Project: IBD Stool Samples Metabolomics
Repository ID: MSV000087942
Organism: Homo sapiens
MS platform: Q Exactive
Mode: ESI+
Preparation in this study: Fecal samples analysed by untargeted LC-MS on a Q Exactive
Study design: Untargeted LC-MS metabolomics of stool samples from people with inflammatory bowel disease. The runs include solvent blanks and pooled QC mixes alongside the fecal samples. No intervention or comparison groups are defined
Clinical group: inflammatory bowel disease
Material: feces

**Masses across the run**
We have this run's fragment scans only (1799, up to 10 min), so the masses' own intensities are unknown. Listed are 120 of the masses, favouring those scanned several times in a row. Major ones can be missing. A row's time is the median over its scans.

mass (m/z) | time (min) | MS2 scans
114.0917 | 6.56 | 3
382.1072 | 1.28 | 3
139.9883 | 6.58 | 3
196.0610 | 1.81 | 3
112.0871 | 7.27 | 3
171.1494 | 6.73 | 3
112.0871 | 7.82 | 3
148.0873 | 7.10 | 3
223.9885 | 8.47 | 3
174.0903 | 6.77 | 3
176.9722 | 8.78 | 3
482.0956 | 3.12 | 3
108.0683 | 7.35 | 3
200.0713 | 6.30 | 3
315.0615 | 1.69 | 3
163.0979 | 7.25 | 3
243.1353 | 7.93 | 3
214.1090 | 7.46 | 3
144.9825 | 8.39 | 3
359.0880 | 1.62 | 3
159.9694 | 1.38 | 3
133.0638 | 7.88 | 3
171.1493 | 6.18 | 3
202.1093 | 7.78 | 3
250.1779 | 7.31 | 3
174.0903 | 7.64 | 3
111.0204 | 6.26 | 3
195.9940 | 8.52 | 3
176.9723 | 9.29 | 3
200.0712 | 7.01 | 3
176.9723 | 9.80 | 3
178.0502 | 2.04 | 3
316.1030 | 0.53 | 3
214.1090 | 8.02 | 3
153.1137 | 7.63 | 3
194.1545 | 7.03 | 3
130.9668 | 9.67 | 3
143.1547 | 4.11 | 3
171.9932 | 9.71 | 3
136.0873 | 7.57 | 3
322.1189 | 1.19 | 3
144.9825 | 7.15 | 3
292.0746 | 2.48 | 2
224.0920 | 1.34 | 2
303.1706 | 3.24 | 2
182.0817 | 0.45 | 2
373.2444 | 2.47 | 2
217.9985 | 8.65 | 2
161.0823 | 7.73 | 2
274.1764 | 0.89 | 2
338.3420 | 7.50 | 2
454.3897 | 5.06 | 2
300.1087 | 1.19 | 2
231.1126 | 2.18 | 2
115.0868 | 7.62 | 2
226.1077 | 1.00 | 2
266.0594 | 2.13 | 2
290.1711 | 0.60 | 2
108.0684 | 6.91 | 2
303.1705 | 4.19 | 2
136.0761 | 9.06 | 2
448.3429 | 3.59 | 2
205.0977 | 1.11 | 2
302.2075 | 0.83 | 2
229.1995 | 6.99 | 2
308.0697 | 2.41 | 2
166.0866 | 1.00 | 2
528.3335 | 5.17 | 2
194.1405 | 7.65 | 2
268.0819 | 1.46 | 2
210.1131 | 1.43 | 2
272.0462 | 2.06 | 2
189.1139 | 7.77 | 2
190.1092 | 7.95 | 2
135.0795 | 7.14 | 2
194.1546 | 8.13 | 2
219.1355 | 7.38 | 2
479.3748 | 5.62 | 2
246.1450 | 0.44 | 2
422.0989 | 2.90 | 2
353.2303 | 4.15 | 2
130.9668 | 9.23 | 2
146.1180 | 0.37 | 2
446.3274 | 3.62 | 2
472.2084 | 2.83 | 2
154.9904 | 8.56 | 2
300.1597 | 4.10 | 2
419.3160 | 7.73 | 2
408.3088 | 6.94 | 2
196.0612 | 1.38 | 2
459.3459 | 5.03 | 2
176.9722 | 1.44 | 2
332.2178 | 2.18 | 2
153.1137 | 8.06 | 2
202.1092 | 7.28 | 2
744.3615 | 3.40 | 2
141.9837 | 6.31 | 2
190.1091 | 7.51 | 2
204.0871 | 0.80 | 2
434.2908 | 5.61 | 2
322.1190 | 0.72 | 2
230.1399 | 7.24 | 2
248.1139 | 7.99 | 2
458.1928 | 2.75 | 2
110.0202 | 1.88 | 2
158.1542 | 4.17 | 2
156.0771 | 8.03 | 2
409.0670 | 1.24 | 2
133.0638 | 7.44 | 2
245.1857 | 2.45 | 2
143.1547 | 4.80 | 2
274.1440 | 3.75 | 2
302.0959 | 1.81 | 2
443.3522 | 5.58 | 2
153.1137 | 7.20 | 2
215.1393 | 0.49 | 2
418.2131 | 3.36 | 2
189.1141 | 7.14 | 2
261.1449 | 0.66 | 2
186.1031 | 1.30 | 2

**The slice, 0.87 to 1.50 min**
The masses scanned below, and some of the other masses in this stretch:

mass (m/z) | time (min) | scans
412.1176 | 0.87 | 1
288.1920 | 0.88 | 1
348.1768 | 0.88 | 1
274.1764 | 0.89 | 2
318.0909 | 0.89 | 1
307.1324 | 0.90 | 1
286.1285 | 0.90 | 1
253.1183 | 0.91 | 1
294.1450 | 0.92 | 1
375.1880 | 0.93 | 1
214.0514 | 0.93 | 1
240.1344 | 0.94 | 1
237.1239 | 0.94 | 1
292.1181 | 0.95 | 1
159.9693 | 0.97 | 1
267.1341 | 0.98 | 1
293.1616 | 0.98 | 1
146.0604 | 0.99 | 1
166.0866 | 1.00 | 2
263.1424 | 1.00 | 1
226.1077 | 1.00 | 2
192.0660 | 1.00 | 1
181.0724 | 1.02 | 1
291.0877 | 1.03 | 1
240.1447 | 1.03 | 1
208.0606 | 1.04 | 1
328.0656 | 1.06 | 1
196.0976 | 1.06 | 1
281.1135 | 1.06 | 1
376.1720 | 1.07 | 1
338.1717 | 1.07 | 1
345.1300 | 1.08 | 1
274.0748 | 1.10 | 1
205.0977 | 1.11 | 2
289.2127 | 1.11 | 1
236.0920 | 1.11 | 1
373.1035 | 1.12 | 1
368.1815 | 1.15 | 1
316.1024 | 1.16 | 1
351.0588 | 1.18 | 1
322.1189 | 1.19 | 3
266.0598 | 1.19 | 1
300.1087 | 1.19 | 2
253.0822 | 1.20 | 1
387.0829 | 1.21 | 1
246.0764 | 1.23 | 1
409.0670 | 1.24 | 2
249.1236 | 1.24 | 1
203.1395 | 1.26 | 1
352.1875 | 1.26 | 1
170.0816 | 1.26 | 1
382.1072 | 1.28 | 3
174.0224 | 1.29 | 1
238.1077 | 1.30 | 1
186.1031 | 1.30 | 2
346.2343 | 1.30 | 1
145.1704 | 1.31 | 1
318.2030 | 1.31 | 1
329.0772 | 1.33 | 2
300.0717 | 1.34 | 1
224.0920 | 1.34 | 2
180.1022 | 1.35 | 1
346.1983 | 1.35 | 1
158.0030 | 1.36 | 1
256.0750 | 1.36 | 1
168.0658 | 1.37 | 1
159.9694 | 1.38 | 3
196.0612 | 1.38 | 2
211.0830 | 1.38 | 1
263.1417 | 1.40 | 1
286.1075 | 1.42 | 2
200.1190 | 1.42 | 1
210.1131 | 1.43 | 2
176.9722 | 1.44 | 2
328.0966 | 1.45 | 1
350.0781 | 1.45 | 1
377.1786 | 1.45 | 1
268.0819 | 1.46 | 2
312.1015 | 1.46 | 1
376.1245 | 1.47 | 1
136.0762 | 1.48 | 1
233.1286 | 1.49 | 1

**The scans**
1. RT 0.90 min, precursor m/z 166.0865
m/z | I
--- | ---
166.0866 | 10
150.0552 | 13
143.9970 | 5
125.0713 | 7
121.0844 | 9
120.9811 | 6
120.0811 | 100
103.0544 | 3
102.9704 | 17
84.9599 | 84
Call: Composition C9H12NO2+; not identified further. Likely class: Carboxylic acids and derivatives. May be an in-source fragment.
Peaks: m/z 120.0811 C8H10N+ (loss of CH2O2); m/z 150.0552 C8H8NO2+ (loss of CH4); m/z 166.0866 C9H12NO2+ precursor

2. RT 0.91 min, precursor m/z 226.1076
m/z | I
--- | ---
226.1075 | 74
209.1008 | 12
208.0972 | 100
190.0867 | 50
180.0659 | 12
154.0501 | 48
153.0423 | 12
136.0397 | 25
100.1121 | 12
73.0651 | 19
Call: Likely formula C11H15NO4 ([M+H]+, ion C11H16NO4+). Likely class: Benzene and substituted derivatives.
Peaks: m/z 73.0651 C4H9O+; m/z 136.0397 C7H6NO2+ (loss of C4H10O2); m/z 153.0423 C7H7NO3+•; m/z 154.0501 C7H8NO3+ (loss of C4H8O); m/z 180.0659 C9H10NO3+ (loss of C2H6O); m/z 190.0867 C11H12NO2+ (loss of 2 H2O); m/z 208.0972 C11H14NO3+ (loss of H2O); m/z 226.1075 C11H16NO4+ precursor
Structure candidates for C11H15NO4 [M+H]+, most likely first: 13% CC(O)C(C)Nc1cc(C(=O)O)ccc1O (in silico); 87% other

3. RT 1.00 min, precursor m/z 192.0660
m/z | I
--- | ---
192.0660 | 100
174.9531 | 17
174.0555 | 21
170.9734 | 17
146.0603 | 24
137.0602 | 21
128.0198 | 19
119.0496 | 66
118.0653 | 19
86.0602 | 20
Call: Composition C10H10NO3+; not identified further.
Peaks: m/z 118.0653 C8H8N+ (loss of C2H2O3); m/z 119.0496 C8H7O+ (loss of C2H3NO2); m/z 137.0602 C8H9O2+ (loss of C2HNO); m/z 146.0603 C9H8NO+ (loss of CH2O2); m/z 174.0555 C10H8NO2+ (loss of H2O); m/z 192.0660 C10H10NO3+ precursor

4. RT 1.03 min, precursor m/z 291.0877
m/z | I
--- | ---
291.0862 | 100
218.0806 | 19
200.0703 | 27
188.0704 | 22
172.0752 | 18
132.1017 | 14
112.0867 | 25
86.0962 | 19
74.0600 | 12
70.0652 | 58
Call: Ranked ion formulas (unconfirmed): C16H11N4O2+, score 0.22. Fragments with one fitting formula: 112.0867 C5H10N3+, 86.0962 C5H12N+, 74.0600 C3H8NO+, 70.0652 C4H8N+. Often a marker: 86.0962 (leucine or isoleucine immonium), 70.0652 (proline immonium); isomers are possible.

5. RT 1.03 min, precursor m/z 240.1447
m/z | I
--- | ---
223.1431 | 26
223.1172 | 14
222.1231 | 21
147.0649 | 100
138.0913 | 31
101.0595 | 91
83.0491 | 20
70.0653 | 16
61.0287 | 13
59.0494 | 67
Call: Tentative composition C9H22NO6+.
Peaks: m/z 59.0494 C3H7O+; m/z 61.0287 C2H5O2+; m/z 70.0653 C4H8N+; m/z 83.0491 C5H7O+; m/z 101.0595 C5H9O2+; m/z 138.0913 C8H12NO+; m/z 147.0649 C6H11O4+; m/z 223.1172 C9H19O6+ (loss of NH3)

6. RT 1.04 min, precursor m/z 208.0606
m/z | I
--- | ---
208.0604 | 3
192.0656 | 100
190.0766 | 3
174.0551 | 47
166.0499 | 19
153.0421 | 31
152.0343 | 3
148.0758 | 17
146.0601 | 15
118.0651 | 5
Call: Tentative composition C10H10NO4+.

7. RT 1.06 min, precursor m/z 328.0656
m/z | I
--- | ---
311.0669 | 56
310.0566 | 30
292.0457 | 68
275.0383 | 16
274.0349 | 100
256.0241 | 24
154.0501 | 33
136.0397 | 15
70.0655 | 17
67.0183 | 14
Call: Likely formula C13H13NO9 ([M+H]+, ion C13H14NO9+).
Peaks: m/z 67.0183 C4H3O+; m/z 70.0655 C4H8N+; m/z 136.0397 C7H6NO2+; m/z 154.0501 C7H8NO3+; m/z 274.0349 C13H8NO6+ (loss of 3 H2O); m/z 292.0457 C13H10NO7+ (loss of 2 H2O); m/z 310.0566 C13H12NO8+ (loss of H2O)

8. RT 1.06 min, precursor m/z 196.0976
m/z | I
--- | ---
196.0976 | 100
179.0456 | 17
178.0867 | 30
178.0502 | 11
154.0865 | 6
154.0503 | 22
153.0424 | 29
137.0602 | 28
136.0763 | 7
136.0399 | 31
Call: Likely formula C10H13NO3 ([M+H]+, ion C10H14NO3+).
Peaks: m/z 136.0399 C7H6NO2+ (loss of C3H8O); m/z 136.0763 C8H10NO+ (loss of C2H4O2); m/z 137.0602 C8H9O2+ (loss of C2H5NO); m/z 153.0424 C7H7NO3+•; m/z 154.0503 C7H8NO3+ (loss of C3H6); m/z 154.0865 C8H12NO2+ (loss of C2H2O); m/z 178.0867 C10H12NO2+ (loss of H2O); m/z 196.0976 C10H14NO3+ precursor

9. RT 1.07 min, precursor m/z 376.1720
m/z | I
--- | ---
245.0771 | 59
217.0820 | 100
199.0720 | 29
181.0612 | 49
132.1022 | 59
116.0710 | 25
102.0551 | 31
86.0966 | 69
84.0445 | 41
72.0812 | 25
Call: Likely formula C15H25N3O8 ([M+H]+, ion C15H26N3O8+). Likely class: Polypeptides.
Peaks: m/z 72.0812 C4H10N+; m/z 84.0445 C4H6NO+; m/z 86.0966 C5H12N+; m/z 102.0551 C4H8NO2+; m/z 116.0710 C5H10NO2+; m/z 132.1022 C6H14NO2+; m/z 181.0612 C8H9N2O3+; m/z 199.0720 C8H11N2O4+; m/z 217.0820 C8H13N2O5+; m/z 245.0771 C9H13N2O6+
Structure candidates for C15H25N3O8 [M+H]+, most likely first: 10% Asp-Glu-Leu, CC(C)CC(NC(=O)C(CCC(=O)O)NC(=O)C(N)CC(=O)O)C(=O)O; 7% Asp-Glu-Ile, CCC(C)C(NC(=O)C(CCC(=O)O)NC(=O)C(N)CC(=O)O)C(=O)O; 4% Glu-Asp-Ile, CCC(C)C(NC(=O)C(CC(=O)O)NC(=O)C(N)CCC(=O)O)C(=O)O; 79% other

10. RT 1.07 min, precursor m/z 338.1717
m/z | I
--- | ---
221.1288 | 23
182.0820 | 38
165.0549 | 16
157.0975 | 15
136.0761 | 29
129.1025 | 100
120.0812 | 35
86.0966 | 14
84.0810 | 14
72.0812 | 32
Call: Likely formula C16H23N3O5 ([M+H]+, ion C16H24N3O5+).
Peaks: m/z 72.0812 C4H10N+; m/z 84.0810 C5H10N+; m/z 86.0966 C5H12N+; m/z 120.0812 C8H10N+; m/z 129.1025 C6H13N2O+; m/z 136.0761 C8H10NO+; m/z 157.0975 C7H13N2O2+; m/z 165.0549 C9H9O3+; m/z 182.0820 C9H12NO3+; m/z 221.1288 C12H17N2O2+
Structure candidates for C16H23N3O5 [M+H]+, most likely first: 19% Gly-Val-Tyr, CC(C)C(NC(=O)CN)C(=O)NC(Cc1ccc(O)cc1)C(=O)O; 4% Val-Gly-Tyr, CC(C)C(N)C(=O)NCC(=O)NC(Cc1ccc(O)cc1)C(=O)O; 77% other

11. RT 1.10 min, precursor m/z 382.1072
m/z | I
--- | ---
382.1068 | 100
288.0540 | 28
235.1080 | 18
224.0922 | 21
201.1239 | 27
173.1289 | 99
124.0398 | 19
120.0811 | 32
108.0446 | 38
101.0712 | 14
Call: Tentative composition C16H20N3O6S+.
Peaks: m/z 101.0712 C4H9N2O+; m/z 108.0446 C6H6NO+; m/z 120.0811 C8H10N+; m/z 124.0398 C6H6NO2+; m/z 224.0922 C11H14NO4+; m/z 235.1080 C12H15N2O3+; m/z 288.0540 C11H14NO6S+ (loss of C5H6N2); m/z 382.1068 C16H20N3O6S+ precursor

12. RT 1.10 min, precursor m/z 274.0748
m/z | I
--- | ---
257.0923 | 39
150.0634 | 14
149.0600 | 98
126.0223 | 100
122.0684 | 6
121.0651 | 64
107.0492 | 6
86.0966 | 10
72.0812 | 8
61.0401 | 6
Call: Likely formula C11H15NO5S ([M+H]+, ion C11H16NO5S+).
Peaks: m/z 72.0812 C4H10N+; m/z 86.0966 C5H12N+; m/z 107.0492 C7H7O+; m/z 121.0651 C8H9O+; m/z 126.0223 C2H8NO3S+; m/z 149.0600 C9H9O2+
Structure candidates for C11H15NO5S [M+H]+, most likely first: 19% O=C(CCc1cccc(O)c1)NCCS(=O)(=O)O (in silico); 81% other

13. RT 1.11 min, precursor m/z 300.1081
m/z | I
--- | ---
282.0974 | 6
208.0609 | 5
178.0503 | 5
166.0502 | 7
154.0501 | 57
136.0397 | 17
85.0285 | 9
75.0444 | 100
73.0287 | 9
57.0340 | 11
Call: Likely formula C13H17NO7 ([M+H]+, ion C13H18NO7+).
Peaks: m/z 57.0340 C3H5O+; m/z 73.0287 C3H5O2+; m/z 75.0444 C3H7O2+; m/z 85.0285 C4H5O2+; m/z 136.0397 C7H6NO2+; m/z 154.0501 C7H8NO3+; m/z 166.0502 C8H8NO3+; m/z 178.0503 C9H8NO3+; m/z 208.0609 C10H10NO4+ (loss of C3H8O3); m/z 282.0974 C13H16NO6+ (loss of H2O)

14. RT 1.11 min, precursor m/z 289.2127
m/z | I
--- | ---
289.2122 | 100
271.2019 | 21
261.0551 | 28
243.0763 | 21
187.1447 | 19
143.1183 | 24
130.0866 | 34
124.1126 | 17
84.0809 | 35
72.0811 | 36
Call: Likely formula C14H28N2O4 ([M+H]+, ion C14H29N2O4+).
Peaks: m/z 72.0811 C4H10N+; m/z 84.0809 C5H10N+; m/z 124.1126 C8H14N+; m/z 130.0866 C6H12NO2+; m/z 143.1183 C7H15N2O+; m/z 187.1447 C9H19N2O2+; m/z 271.2019 C14H27N2O3+ (loss of H2O); m/z 289.2122 C14H29N2O4+ precursor
Structure candidates for C14H28N2O4 [M+H]+, most likely first: 6% 8-[[(1S)-5-amino-1-carboxypentyl]amino]octanoic acid, NCCCCC(NCCCCCCCC(=O)O)C(=O)O; 4% NCCCCC(NC(=O)CCCCCCCO)C(=O)O (in silico); 3% CCCCCC(O)CC(=O)NC(CCCCN)C(=O)O (in silico); 87% other

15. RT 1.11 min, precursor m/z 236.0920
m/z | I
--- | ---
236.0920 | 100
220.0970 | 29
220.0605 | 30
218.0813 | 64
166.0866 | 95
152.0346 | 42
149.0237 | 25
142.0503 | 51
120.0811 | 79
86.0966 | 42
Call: Composition C12H14NO4+; not identified further.
Peaks: m/z 120.0811 C8H10N+; m/z 142.0503 C6H8NO3+ (loss of C6H6O); m/z 149.0237 C8H5O3+ (loss of C4H9NO); m/z 152.0346 C7H6NO3+ (loss of C5H8O); m/z 166.0866 C9H12NO2+ (loss of C3H2O2); m/z 218.0813 C12H12NO3+ (loss of H2O); m/z 220.0605 C11H10NO4+ (loss of CH4); m/z 236.0920 C12H14NO4+ precursor

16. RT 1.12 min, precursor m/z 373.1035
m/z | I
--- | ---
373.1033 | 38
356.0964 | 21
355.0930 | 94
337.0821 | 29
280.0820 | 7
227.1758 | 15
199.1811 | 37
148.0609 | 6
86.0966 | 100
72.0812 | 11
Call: Precursor loses H2O to 355.0930, 2 H2O to 337.0821. Fragments with one fitting formula: 148.0609 C5H10NO4+, 86.0966 C5H12N+, 72.0812 C4H10N+. Often a marker: 86.0966 (leucine or isoleucine immonium); isomers are possible.

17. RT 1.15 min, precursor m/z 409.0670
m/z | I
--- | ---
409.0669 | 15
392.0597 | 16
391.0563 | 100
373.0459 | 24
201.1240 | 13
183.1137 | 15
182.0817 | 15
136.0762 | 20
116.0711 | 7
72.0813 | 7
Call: Precursor loses H2O to 391.0563, 2 H2O to 373.0459. Fragments with one fitting formula: 136.0762 C8H10NO+, 116.0711 C5H10NO2+, 72.0813 C4H10N+. Often a marker: 136.0762 (tyrosine immonium); isomers are possible.

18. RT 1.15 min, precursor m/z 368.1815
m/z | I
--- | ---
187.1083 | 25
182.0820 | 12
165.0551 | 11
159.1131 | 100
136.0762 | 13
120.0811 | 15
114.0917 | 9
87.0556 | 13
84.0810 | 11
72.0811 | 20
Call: Tentatively Ser-Val-Tyr, CC(C)C(NC(=O)C(N)CO)C(=O)NC(Cc1ccc(O)cc1)C(=O)O or a related isomer (C17H25N3O6, [M+H]+).
Peaks: m/z 72.0811 C4H10N+; m/z 84.0810 C5H10N+; m/z 87.0556 C3H7N2O+; m/z 114.0917 C6H12NO+; m/z 120.0811 C8H10N+; m/z 136.0762 C8H10NO+; m/z 159.1131 C7H15N2O2+; m/z 165.0551 C9H9O3+; m/z 182.0820 C9H12NO3+; m/z 187.1083 C8H15N2O3+
Structure candidates for C17H25N3O6 [M+H]+, most likely first: 32% Ser-Val-Tyr, CC(C)C(NC(=O)C(N)CO)C(=O)NC(Cc1ccc(O)cc1)C(=O)O; 9% Val-Ser-Tyr, CC(C)C(N)C(=O)NC(CO)C(=O)NC(Cc1ccc(O)cc1)C(=O)O; 59% other

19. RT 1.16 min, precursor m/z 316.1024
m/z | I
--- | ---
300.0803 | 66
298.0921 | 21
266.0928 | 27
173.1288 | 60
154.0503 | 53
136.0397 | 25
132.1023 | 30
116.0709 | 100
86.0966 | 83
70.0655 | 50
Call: Precursor loses H2O to 298.0921, C6H10O5 to 154.0503, C6H12O6 to 136.0397. Fragments with one fitting formula: 154.0503 C7H8NO3+, 132.1023 C6H14NO2+, 116.0709 C5H10NO2+, 86.0966 C5H12N+, 70.0655 C4H8N+. Often a marker: 86.0966 (leucine or isoleucine immonium), 70.0655 (proline immonium); isomers are possible.

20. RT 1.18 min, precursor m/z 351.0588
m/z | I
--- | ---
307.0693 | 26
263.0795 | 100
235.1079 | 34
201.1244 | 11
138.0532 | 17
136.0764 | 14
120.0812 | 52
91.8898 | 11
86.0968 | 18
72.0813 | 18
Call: Composition C16H12N2NaO6+; not identified further. This ion alone may not settle the call.

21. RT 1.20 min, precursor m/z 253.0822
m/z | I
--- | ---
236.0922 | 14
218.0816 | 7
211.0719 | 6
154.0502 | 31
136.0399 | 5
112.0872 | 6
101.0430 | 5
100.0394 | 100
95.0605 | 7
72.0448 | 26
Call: Likely formula C11H12N2O5 ([M+H]+, ion C11H13N2O5+).
Peaks: m/z 72.0448 C3H6NO+; m/z 95.0605 C5H7N2+; m/z 100.0394 C4H6NO2+; m/z 136.0399 C7H6NO2+; m/z 154.0502 C7H8NO3+ (loss of C4H5NO2); m/z 211.0719 C9H11N2O4+ (loss of C2H2O)
Structure candidates for C11H12N2O5 [M+H]+, most likely first: 25% 5-[(2-acetamidoacetyl)amino]-2-hydroxybenzoic acid, CC(=O)NCC(=O)Nc1ccc(O)c(C(=O)O)c1; 4% 2-[(2-acetamidoacetyl)amino]-5-hydroxybenzoic acid, CC(=O)NCC(=O)Nc1ccc(O)cc1C(=O)O; 71% other

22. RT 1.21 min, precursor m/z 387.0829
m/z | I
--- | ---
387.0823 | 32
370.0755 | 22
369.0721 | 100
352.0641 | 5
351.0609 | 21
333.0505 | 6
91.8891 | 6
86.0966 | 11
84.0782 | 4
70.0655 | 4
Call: Likely formula C18H14N2O8 ([M+H]+, ion C18H15N2O8+).
Peaks: m/z 70.0655 C4H8N+; m/z 351.0609 C18H11N2O6+ (loss of 2 H2O); m/z 369.0721 C18H13N2O7+ (loss of H2O); m/z 387.0823 C18H15N2O8+ precursor

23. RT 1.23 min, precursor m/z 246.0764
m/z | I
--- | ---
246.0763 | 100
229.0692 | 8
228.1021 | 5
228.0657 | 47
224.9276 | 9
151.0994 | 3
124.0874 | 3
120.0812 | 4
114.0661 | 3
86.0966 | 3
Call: Tentative composition C13H12NO4+.
Peaks: m/z 228.0657 C13H10NO3+ (loss of H2O); m/z 246.0763 C13H12NO4+ precursor

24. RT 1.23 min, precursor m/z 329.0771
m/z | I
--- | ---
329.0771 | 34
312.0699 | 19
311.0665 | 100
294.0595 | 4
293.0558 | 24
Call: Likely formula C16H12N2O6 ([M+H]+, ion C16H13N2O6+).
Peaks: m/z 293.0558 C16H9N2O4+ (loss of 2 H2O); m/z 311.0665 C16H11N2O5+ (loss of H2O); m/z 329.0771 C16H13N2O6+ precursor
Structure candidates for C16H12N2O6 [M+H]+, most likely first: 16% Actinocin, Cc1c2oc3c(C)ccc(C(=O)O)c3nc-2c(C(=O)O)c(N)c1=O; 10% O=C(O)c1cccc(N=CC=Nc2cccc(C(=O)O)c2O)c1O; 5% O=C(O)c1cc(N=CC=Nc2ccc(O)c(C(=O)O)c2)ccc1O; 4% O=C(O)c1ccc(N=CC=Nc2ccc(C(=O)O)c(O)c2)cc1O; 65% other

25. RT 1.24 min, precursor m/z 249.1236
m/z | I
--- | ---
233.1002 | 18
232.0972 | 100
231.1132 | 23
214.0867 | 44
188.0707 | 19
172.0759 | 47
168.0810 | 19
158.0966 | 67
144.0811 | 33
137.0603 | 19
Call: Likely formula C13H16N2O3 ([M+H]+, ion C13H17N2O3+).
Peaks: m/z 137.0603 C8H9O2+; m/z 144.0811 C10H10N+; m/z 158.0966 C11H12N+ (loss of C2H5NO3); m/z 168.0810 C12H10N+; m/z 172.0759 C11H10NO+ (loss of C2H7NO2); m/z 188.0707 C11H10NO2+ (loss of C2H7NO); m/z 214.0867 C13H12NO2+ (loss of H2O + NH3); m/z 231.1132 C13H15N2O2+ (loss of H2O); m/z 232.0972 C13H14NO3+ (loss of NH3)
Structure candidates for C13H16N2O3 [M+H]+, most likely first: 19% 2-amino-3-[2-(2-hydroxyethyl)-1H-indol-3-yl]propanoic acid, NC(Cc1c(CCO)[nH]c2ccccc12)C(=O)O; 3% NC(CC12OCCC1Nc1ccccc12)C(=O)O; 3% NC(CC12CCOC1Nc1ccccc12)C(=O)O; 75% other

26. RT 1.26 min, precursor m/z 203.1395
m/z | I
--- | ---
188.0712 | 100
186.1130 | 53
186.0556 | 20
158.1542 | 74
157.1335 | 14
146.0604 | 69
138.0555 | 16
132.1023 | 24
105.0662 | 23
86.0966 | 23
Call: Tentative composition C9H19N2O3+. Some main peaks are unassigned, so the spectrum may be mixed.

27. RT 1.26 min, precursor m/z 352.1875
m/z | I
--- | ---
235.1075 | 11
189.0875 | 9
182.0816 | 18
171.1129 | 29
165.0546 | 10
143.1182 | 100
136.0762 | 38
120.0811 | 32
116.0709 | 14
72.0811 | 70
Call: Tentatively Ala-Val-Tyr, CC(N)C(=O)NC(C(=O)NC(Cc1ccc(O)cc1)C(=O)O)C(C)C or a related isomer (C17H25N3O5, [M+H]+). Likely class: Polypeptides.
Peaks: m/z 72.0811 C4H10N+; m/z 116.0709 C5H10NO2+; m/z 120.0811 C8H10N+; m/z 136.0762 C8H10NO+; m/z 143.1182 C7H15N2O+; m/z 165.0546 C9H9O3+; m/z 171.1129 C8H15N2O2+; m/z 182.0816 C9H12NO3+; m/z 189.0875 C7H13N2O4+; m/z 235.1075 C12H15N2O3+

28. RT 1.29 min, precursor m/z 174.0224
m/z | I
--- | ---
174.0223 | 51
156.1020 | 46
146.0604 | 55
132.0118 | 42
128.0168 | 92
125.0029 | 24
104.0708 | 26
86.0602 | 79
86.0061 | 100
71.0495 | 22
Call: Likely formula C6H7NO3S ([M+H]+, ion C6H8NO3S+).
Peaks: m/z 71.0495 C4H7O+; m/z 86.0061 C3H4NS+ (loss of C3H4O3); m/z 86.0602 C4H8NO+ (loss of C2O2S); m/z 128.0168 C5H6NOS+ (loss of CH2O2); m/z 132.0118 C4H6NO2S+ (loss of C2H2O); m/z 174.0223 C6H8NO3S+ precursor

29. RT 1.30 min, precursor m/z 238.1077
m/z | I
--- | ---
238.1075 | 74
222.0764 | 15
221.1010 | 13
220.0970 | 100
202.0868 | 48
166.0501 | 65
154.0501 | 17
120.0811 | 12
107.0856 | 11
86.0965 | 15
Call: Likely formula C12H15NO4 ([M+H]+, ion C12H16NO4+).
Peaks: m/z 86.0965 C5H12N+; m/z 107.0856 C8H11+; m/z 120.0811 C8H10N+; m/z 154.0501 C7H8NO3+ (loss of C5H8O); m/z 166.0501 C8H8NO3+ (loss of C4H8O); m/z 202.0868 C12H12NO2+ (loss of 2 H2O); m/z 220.0970 C12H14NO3+ (loss of H2O); m/z 222.0764 C11H12NO4+ (loss of CH4); m/z 238.1075 C12H16NO4+ precursor
Structure candidates for C12H15NO4 [M+H]+, most likely first: 8% CC(C)C1Cc2nc(O)c(C(=O)O)cc2CO1; 5% CCCC1Cc2nc(O)c(C(=O)O)cc2CO1; 87% other

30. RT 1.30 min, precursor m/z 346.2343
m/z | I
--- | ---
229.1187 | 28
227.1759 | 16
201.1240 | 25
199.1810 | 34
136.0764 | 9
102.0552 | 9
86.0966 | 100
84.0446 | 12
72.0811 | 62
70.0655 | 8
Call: Tentatively Leu-Thr-Ile, CCC(C)C(NC(=O)C(NC(=O)C(N)CC(C)C)C(C)O)C(=O)O or a related isomer (C16H31N3O5, [M+H]+).
Peaks: m/z 70.0655 C4H8N+; m/z 72.0811 C4H10N+; m/z 84.0446 C4H6NO+; m/z 86.0966 C5H12N+; m/z 102.0552 C4H8NO2+; m/z 136.0764 C8H10NO+; m/z 199.1810 C11H23N2O+; m/z 201.1240 C9H17N2O3+; m/z 227.1759 C12H23N2O2+; m/z 229.1187 C10H17N2O4+

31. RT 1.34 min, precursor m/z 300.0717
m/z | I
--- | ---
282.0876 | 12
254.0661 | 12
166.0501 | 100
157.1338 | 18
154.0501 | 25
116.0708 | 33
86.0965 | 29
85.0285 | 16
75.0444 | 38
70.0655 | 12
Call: Likely formula C12H13NO8 ([M+H]+, ion C12H14NO8+).
Peaks: m/z 70.0655 C4H8N+; m/z 75.0444 C3H7O2+; m/z 85.0285 C4H5O2+; m/z 116.0708 C5H10NO2+; m/z 154.0501 C7H8NO3+; m/z 166.0501 C8H8NO3+; m/z 254.0661 C11H12NO6+ (loss of CH2O2)

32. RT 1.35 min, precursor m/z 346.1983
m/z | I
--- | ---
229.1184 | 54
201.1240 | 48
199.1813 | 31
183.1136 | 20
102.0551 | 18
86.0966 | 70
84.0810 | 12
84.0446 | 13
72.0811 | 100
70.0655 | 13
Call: Likely formula C15H27N3O6 ([M+H]+, ion C15H28N3O6+).
Peaks: m/z 70.0655 C4H8N+; m/z 72.0811 C4H10N+; m/z 84.0446 C4H6NO+; m/z 84.0810 C5H10N+; m/z 86.0966 C5H12N+; m/z 102.0551 C4H8NO2+; m/z 183.1136 C9H15N2O2+; m/z 199.1813 C11H23N2O+; m/z 201.1240 C9H17N2O3+; m/z 229.1184 C10H17N2O4+

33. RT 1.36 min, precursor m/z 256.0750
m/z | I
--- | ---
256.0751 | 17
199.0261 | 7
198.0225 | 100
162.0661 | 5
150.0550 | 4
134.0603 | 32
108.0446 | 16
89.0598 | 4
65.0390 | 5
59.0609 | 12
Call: Tentative composition C10H14N3O3S+.
Peaks: m/z 59.0609 C2H7N2+; m/z 65.0390 C5H5+; m/z 89.0598 C4H9O2+; m/z 108.0446 C6H6NO+; m/z 134.0603 C8H8NO+; m/z 150.0550 C8H8NO2+; m/z 162.0661 C8H8N3O+ (loss of C2H6O2S); m/z 198.0225 C8H8NO3S+ (loss of C2H6N2); m/z 256.0751 C10H14N3O3S+ precursor

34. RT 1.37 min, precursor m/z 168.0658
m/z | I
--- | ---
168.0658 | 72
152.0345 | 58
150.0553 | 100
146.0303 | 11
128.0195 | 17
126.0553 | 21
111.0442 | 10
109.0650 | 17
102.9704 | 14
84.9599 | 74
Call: Likely formula C8H9NO3 ([M+H]+, ion C8H10NO3+).
Peaks: m/z 109.0650 C7H9O+ (loss of CHNO2); m/z 111.0442 C6H7O2+ (loss of C2H3NO); m/z 126.0553 C6H8NO2+ (loss of C2H2O); m/z 150.0553 C8H8NO2+ (loss of H2O); m/z 152.0345 C7H6NO3+ (loss of CH4); m/z 168.0658 C8H10NO3+ precursor

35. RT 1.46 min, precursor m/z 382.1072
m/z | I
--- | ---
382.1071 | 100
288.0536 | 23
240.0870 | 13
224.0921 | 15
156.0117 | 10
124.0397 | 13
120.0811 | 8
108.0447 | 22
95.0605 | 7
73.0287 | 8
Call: Likely formula C16H19N3O6S ([M+H]+, ion C16H20N3O6S+). Likely class: Benzene and substituted derivatives.
Peaks: m/z 73.0287 C3H5O2+; m/z 95.0605 C5H7N2+; m/z 108.0447 C6H6NO+; m/z 120.0811 C8H10N+; m/z 124.0397 C6H6NO2+; m/z 156.0117 C6H6NO2S+; m/z 224.0921 C11H14NO4+; m/z 240.0870 C11H14NO5+; m/z 288.0536 C11H14NO6S+ (loss of C5H6N2); m/z 382.1071 C16H20N3O6S+ precursor
Structure candidates for C16H19N3O6S [M+H]+, most likely first: 22% O=S(=O)(Nc1ccccn1)c1ccc(NC2OCC(O)C(O)C2O)cc1 (in silico); 5% O=S(=O)(Nc1ccccn1)c1ccc(N=CC(O)C(O)C(O)CO)cc1; 73% other

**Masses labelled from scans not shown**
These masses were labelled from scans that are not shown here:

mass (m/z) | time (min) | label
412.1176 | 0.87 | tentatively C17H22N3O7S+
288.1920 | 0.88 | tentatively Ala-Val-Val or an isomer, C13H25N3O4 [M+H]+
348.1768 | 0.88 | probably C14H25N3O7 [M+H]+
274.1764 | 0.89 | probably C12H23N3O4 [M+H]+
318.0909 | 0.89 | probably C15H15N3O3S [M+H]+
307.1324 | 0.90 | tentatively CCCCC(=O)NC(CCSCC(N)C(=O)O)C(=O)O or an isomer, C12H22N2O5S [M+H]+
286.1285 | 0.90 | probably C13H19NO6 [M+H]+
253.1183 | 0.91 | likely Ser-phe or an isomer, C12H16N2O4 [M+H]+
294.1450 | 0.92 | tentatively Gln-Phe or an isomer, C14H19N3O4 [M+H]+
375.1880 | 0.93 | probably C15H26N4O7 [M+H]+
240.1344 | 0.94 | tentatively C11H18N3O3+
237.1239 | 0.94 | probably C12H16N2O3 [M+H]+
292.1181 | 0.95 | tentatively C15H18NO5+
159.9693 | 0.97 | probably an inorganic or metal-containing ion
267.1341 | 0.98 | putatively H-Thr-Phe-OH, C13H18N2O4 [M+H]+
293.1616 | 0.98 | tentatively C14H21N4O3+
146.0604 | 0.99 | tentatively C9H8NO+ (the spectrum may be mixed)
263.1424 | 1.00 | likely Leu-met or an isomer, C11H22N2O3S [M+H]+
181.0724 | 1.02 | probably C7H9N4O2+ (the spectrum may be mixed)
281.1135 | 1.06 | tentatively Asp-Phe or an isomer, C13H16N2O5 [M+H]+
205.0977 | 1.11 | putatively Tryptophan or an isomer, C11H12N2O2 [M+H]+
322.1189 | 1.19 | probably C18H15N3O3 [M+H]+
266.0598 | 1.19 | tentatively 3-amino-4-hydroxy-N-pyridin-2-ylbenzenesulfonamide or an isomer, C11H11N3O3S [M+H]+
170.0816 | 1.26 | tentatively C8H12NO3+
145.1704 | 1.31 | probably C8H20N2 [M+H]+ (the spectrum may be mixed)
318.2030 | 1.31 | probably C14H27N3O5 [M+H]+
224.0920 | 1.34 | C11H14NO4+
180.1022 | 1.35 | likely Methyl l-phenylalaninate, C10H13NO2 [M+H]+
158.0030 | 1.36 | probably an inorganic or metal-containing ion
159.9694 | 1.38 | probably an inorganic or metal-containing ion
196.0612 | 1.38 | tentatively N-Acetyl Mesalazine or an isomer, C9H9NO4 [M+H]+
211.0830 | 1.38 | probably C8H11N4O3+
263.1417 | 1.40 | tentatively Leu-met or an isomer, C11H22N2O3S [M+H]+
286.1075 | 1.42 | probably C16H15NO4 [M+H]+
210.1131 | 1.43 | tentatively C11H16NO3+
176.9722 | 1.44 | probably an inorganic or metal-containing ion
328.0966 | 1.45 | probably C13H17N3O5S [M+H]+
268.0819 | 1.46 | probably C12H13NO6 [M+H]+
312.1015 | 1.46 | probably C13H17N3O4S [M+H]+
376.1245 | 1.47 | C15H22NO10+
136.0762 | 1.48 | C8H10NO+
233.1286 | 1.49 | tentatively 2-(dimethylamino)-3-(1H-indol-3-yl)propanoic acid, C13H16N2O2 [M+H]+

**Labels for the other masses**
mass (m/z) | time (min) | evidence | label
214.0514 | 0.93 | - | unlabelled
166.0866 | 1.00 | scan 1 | C9H12NO2+
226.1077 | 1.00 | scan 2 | probably C11H15NO4 [M+H]+
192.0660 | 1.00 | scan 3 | C10H10NO3+
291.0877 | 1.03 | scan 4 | unlabelled
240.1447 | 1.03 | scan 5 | tentatively C9H22NO6+
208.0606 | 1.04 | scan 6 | tentatively C10H10NO4+
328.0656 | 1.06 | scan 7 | probably C13H13NO9 [M+H]+
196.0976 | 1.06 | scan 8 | probably C10H13NO3 [M+H]+
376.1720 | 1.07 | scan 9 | probably C15H25N3O8 [M+H]+
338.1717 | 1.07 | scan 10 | probably C16H23N3O5 [M+H]+
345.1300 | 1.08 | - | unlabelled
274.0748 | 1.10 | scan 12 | probably C11H15NO5S [M+H]+
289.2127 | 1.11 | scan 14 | probably C14H28N2O4 [M+H]+
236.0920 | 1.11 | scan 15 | C12H14NO4+
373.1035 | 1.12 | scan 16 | unlabelled
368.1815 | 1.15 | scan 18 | tentatively Ser-Val-Tyr or an isomer, C17H25N3O6 [M+H]+
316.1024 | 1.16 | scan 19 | unlabelled
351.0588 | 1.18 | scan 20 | probably C16H12N2NaO6+
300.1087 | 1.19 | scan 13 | probably C13H17NO7 [M+H]+
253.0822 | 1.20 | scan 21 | probably C11H12N2O5 [M+H]+
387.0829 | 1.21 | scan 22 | probably C18H14N2O8 [M+H]+
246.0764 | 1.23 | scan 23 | tentatively C13H12NO4+
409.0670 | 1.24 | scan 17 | unlabelled
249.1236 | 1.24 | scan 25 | probably C13H16N2O3 [M+H]+
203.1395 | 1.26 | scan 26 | tentatively C9H19N2O3+ (the spectrum may be mixed)
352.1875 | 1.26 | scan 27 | tentatively Ala-Val-Tyr or an isomer, C17H25N3O5 [M+H]+
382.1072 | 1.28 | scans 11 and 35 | probably C16H19N3O6S [M+H]+
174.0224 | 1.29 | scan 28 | probably C6H7NO3S [M+H]+
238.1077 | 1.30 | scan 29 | probably C12H15NO4 [M+H]+
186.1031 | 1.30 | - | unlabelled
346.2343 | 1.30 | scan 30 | tentatively Leu-Thr-Ile or an isomer, C16H31N3O5 [M+H]+
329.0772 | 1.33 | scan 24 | probably C16H12N2O6 [M+H]+
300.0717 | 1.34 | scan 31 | probably C12H13NO8 [M+H]+
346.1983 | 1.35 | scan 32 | probably C15H27N3O6 [M+H]+
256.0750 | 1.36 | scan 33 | tentatively C10H14N3O3S+
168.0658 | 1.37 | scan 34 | probably C8H9NO3 [M+H]+
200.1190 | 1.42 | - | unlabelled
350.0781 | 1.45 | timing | probably [M+Na]+ of the molecule that gives 328.0966 (C13H17N3O5S)
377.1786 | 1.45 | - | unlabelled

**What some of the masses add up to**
- At 1.45 min, 2 masses probably come from one molecule, C13H17N3O5S: 328.0966 [M+H]+ and 350.0781 [M+Na]+.